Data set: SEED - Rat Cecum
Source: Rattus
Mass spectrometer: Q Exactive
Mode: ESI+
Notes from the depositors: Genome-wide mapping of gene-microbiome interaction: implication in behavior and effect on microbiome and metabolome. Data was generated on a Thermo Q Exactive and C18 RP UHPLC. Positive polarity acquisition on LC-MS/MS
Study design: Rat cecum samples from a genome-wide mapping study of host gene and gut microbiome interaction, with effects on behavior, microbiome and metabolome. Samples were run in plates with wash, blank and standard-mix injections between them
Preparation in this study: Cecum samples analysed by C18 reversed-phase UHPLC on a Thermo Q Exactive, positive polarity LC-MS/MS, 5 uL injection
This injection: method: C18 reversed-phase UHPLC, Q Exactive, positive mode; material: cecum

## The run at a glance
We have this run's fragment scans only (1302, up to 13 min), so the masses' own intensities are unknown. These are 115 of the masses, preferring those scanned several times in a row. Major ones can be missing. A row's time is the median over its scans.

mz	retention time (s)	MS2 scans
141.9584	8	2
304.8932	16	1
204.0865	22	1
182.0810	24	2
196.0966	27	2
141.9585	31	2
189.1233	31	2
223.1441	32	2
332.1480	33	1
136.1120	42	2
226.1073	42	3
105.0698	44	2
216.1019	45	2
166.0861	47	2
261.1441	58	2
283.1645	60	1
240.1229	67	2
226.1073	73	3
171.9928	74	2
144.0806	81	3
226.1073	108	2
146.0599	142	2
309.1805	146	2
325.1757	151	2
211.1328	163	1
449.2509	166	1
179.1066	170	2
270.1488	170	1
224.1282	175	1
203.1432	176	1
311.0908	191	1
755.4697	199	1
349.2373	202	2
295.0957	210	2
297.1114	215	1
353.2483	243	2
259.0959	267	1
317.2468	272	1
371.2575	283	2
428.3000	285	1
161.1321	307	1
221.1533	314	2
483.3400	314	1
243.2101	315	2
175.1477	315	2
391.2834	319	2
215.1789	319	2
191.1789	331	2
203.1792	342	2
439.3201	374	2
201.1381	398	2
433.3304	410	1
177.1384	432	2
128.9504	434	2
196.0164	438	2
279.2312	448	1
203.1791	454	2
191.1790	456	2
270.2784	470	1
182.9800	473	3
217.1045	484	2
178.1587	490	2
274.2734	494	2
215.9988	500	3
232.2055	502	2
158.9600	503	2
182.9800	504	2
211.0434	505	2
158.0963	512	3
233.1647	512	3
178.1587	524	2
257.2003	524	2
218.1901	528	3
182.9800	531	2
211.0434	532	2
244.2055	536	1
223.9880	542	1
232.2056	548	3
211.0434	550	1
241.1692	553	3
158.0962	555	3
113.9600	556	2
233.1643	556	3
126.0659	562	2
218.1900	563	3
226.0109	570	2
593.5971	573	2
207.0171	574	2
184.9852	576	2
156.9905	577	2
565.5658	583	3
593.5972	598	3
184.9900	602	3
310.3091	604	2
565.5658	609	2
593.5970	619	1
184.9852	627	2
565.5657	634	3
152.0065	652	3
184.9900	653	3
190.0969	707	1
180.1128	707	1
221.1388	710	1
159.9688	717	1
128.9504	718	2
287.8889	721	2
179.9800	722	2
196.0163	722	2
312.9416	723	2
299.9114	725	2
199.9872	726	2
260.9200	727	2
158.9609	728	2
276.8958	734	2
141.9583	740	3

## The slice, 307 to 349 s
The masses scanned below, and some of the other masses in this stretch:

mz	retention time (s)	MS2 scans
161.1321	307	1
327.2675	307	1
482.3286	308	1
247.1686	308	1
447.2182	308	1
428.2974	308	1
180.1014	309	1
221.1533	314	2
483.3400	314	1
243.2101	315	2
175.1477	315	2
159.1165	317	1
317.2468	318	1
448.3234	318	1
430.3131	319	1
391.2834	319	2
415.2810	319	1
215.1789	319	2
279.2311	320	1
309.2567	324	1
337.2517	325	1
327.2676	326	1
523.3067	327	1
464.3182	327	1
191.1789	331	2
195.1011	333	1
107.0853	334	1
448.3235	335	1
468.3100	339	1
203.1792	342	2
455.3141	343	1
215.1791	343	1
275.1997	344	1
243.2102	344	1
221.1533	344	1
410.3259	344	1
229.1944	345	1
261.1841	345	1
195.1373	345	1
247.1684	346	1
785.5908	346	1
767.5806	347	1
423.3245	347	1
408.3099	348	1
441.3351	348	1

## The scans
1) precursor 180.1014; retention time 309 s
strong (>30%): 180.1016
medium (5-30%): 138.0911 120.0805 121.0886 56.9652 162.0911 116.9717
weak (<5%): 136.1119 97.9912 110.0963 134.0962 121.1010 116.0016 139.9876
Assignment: Assigned product ions: 162.0911 C10H12NO+, 138.0911 C8H12NO+, 136.1119 C9H14N+, 120.0805 C8H10N+. The ion is C10H14NO2+.

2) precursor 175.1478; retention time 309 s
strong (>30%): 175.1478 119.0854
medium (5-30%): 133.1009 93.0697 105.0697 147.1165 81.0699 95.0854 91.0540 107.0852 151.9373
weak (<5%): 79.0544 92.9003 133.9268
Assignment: Fragment formulas: 133.1009 C10H13+, 119.0854 C9H11+, 105.0697 C8H9+, 93.0697 C7H9+. The ion is C13H19+.

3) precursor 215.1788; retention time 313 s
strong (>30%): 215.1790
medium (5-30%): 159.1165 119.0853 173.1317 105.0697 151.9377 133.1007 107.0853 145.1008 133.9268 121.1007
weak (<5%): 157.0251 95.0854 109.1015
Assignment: Assigned product ions: 173.1317 C13H17+, 159.1165 C12H15+, 133.1007 C10H13+, 119.0853 C9H11+, 107.0853 C8H11+, 105.0697 C8H9+. The ion is C16H23+.

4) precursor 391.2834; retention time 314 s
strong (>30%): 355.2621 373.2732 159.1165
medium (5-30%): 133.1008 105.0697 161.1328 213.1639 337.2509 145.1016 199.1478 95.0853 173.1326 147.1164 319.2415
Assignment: Likely formula C24H38O4 ([M+H]+, ion C24H39O4+). Likely class: Steroids and steroid derivatives.
Structure candidates for C24H38O4 [M+H]+, most likely first:
- CC(CCC(=O)O)C1CCC2C3CC(=O)C4CC(O)CCC4(C)C3CCC12C (0.09)
- 3beta,7beta-Dihydroxychol-5-en-24-oic Acid, CC(CCC(=O)O)C1CCC2C3C(O)C=C4CC(O)CCC4(C)C3CCC12C (0.05)
- other (0.86)

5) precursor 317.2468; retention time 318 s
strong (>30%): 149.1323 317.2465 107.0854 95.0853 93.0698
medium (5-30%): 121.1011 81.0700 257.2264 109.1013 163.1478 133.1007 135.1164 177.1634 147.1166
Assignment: Assigned product ions: 149.1323 C11H17+, 107.0854 C8H11+. The ion is C21H33O2+.

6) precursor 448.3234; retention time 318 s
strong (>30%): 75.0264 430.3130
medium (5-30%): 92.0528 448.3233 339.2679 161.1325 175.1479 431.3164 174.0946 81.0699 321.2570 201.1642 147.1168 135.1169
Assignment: Fragment formulas: 430.3130 C27H44NOS+, 339.2679 C24H35O+, 92.0528 C3H10NS+, 75.0264 C3H7S+. Level 3: related to the [M+H-H2O]+ ion of Met-HDCA, CSCCC(NC(=O)CCC(C)C1CCC2C3CC(O)C4CC(O)CCC4(C)C3CCC12C)C(=O)O, with -C2H2O2 (-58.0055 Da). (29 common, 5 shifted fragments) That gives C27H46NO2S+. The link is tentative.

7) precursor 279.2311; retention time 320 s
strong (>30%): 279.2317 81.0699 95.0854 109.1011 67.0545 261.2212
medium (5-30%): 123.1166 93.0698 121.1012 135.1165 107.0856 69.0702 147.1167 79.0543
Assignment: Fragments: 261.2212 C18H29O+, 123.1166 C9H15+, 109.1011 C8H13+, 95.0854 C7H11+, 81.0699 C6H9+, 67.0545 C5H7+. The ion is C18H31O2+. Likely class: Fatty Acyls.

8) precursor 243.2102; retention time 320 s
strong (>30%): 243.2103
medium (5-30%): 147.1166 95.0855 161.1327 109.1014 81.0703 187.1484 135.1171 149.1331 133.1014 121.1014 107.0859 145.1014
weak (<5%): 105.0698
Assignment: Peaks explained: 161.1327 C12H17+, 147.1166 C11H15+, 109.1014 C8H13+, 95.0855 C7H11+. The ion is C18H27+.

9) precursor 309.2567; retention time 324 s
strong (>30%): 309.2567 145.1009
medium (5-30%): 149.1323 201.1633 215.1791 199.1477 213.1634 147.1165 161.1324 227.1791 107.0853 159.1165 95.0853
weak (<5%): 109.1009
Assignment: The ion is C23H33+. May be an in-source fragment.

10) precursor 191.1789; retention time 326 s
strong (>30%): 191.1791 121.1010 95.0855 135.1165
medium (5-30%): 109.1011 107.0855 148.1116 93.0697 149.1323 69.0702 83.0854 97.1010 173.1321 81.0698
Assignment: Assigned ions: 135.1165 C10H15+, 121.1010 C9H13+, 95.0855 C7H11+. The ion is C14H23+.

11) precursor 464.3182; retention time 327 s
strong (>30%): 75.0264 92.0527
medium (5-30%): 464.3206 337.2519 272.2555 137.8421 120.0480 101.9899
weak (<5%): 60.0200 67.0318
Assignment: Peaks explained: 337.2519 C24H33O+, 120.0480 C4H10NOS+, 92.0527 C3H10NS+, 75.0264 C3H7S+. Likely formula C27H45NO3S ([M+H]+, ion C27H46NO3S+).
Structure candidates for C27H45NO3S [M+H]+, most likely first:
- CSCCNC(=O)CCC(C)C1CCC2C3C(=O)CC4CC(O)CCC4(C)C3CCC12C (in silico) (0.15)
- other (0.85)

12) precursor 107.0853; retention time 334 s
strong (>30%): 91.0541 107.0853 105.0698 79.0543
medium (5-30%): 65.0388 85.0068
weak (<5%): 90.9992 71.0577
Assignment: Peaks explained: 91.0541 C7H7+, 79.0543 C6H7+. The ion is C8H11+.

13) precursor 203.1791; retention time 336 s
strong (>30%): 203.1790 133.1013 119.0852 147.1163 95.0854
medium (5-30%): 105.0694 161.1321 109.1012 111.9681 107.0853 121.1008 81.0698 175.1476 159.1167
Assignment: The ion is C15H23+.

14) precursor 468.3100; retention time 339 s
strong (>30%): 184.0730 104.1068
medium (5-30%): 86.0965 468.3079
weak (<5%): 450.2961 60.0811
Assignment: Fragment formulas: 184.0730 C5H15NO4P+, 104.1068 C5H14NO+, 86.0965 C5H12N+. The ion is C22H47NO7P+. Likely class: Glycerophospholipids.

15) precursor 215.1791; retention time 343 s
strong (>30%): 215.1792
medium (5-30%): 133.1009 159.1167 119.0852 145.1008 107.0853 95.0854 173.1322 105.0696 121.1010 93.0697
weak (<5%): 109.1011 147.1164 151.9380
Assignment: Assigned product ions: 159.1167 C12H15+, 133.1009 C10H13+, 119.0852 C9H11+. The ion is C16H23+.

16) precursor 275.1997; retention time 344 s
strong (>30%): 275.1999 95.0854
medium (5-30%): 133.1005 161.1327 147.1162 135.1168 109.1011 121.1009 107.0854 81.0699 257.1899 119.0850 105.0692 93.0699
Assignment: Peaks explained: 133.1005 C10H13+, 95.0854 C7H11+. The ion is C18H27O2+.

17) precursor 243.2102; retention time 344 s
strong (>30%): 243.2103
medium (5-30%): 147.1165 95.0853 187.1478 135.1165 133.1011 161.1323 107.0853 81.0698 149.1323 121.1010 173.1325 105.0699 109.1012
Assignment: Assigned ions: 187.1478 C14H19+, 161.1323 C12H17+, 147.1165 C11H15+, 135.1165 C10H15+, 133.1011 C10H13+, 95.0853 C7H11+. The ion is C18H27+.

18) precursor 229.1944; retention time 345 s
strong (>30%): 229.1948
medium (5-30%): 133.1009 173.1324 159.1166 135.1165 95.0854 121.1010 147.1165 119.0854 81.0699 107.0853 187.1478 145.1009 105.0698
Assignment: Peaks explained: 173.1324 C13H17+, 159.1166 C12H15+, 135.1165 C10H15+, 133.1009 C10H13+, 121.1010 C9H13+, 95.0854 C7H11+. The ion is C17H25+.

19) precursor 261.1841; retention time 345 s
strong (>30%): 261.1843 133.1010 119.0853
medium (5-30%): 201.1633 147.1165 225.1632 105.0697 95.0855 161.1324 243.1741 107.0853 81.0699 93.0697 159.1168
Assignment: The ion is C17H25O2+. May be an in-source fragment.

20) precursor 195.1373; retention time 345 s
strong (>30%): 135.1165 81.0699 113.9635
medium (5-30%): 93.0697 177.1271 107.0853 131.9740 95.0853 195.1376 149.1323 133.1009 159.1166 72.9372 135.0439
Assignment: Assigned ions: 177.1271 C12H17O+, 135.1165 C10H15+, 107.0853 C8H11+, 95.0853 C7H11+, 93.0697 C7H9+, 81.0699 C6H9+. Likely formula C12H18O2 ([M+H]+, ion C12H19O2+). Likely class: Lactones.

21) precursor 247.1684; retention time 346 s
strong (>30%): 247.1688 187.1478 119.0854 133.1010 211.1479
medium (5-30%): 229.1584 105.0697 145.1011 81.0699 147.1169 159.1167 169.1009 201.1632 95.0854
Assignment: Peaks explained: 187.1478 C14H19+, 119.0854 C9H11+. The ion is C16H23O2+. May be an in-source fragment.

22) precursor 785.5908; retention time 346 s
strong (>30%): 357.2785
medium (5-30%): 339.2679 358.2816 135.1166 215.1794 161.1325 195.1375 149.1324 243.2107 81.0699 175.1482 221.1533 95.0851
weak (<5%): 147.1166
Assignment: Assigned ions: 357.2785 C24H37O2+, 339.2679 C24H35O+, 215.1794 C16H23+, 135.1166 C10H15+. The ion is C48H81O8+. Likely class: Steroids and steroid derivatives.

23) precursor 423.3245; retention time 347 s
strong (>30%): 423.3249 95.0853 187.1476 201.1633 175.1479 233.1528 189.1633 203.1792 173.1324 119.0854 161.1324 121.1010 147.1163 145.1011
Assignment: Assigned ions: 187.1476 C14H19+, 95.0853 C7H11+. The ion is C29H43O2+.

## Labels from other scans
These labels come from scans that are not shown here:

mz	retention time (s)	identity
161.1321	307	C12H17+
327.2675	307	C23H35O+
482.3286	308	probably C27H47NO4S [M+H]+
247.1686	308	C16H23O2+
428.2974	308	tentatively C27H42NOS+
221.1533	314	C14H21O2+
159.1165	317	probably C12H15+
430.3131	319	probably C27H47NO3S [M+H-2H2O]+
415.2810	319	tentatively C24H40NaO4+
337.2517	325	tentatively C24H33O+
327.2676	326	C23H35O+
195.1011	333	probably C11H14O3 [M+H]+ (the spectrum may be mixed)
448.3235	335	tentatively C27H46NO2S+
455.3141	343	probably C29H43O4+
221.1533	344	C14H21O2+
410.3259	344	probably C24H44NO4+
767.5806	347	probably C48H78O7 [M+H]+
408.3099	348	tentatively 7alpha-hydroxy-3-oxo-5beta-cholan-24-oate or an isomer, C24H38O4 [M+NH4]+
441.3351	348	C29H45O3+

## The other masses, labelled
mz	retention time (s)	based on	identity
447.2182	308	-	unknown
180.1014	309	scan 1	C10H14NO2+
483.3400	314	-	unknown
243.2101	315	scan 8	C18H27+
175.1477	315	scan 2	C13H19+
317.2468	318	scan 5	C21H33O2+
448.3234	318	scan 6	C27H46NO2S+
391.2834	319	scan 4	probably C24H38O4 [M+H]+
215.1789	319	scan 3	C16H23+
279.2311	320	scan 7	C18H31O2+
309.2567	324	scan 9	probably C23H33+
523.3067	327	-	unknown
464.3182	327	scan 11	probably C27H45NO3S [M+H]+
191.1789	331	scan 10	C14H23+
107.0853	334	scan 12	C8H11+
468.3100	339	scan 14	C22H47NO7P+
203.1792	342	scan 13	C15H23+
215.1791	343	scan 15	C16H23+
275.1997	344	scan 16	C18H27O2+
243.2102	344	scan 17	C18H27+
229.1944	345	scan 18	C17H25+
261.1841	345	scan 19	C17H25O2+
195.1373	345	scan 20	probably C12H18O2 [M+H]+
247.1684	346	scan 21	C16H23O2+
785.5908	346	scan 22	C48H81O8+
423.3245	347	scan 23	C29H43O2+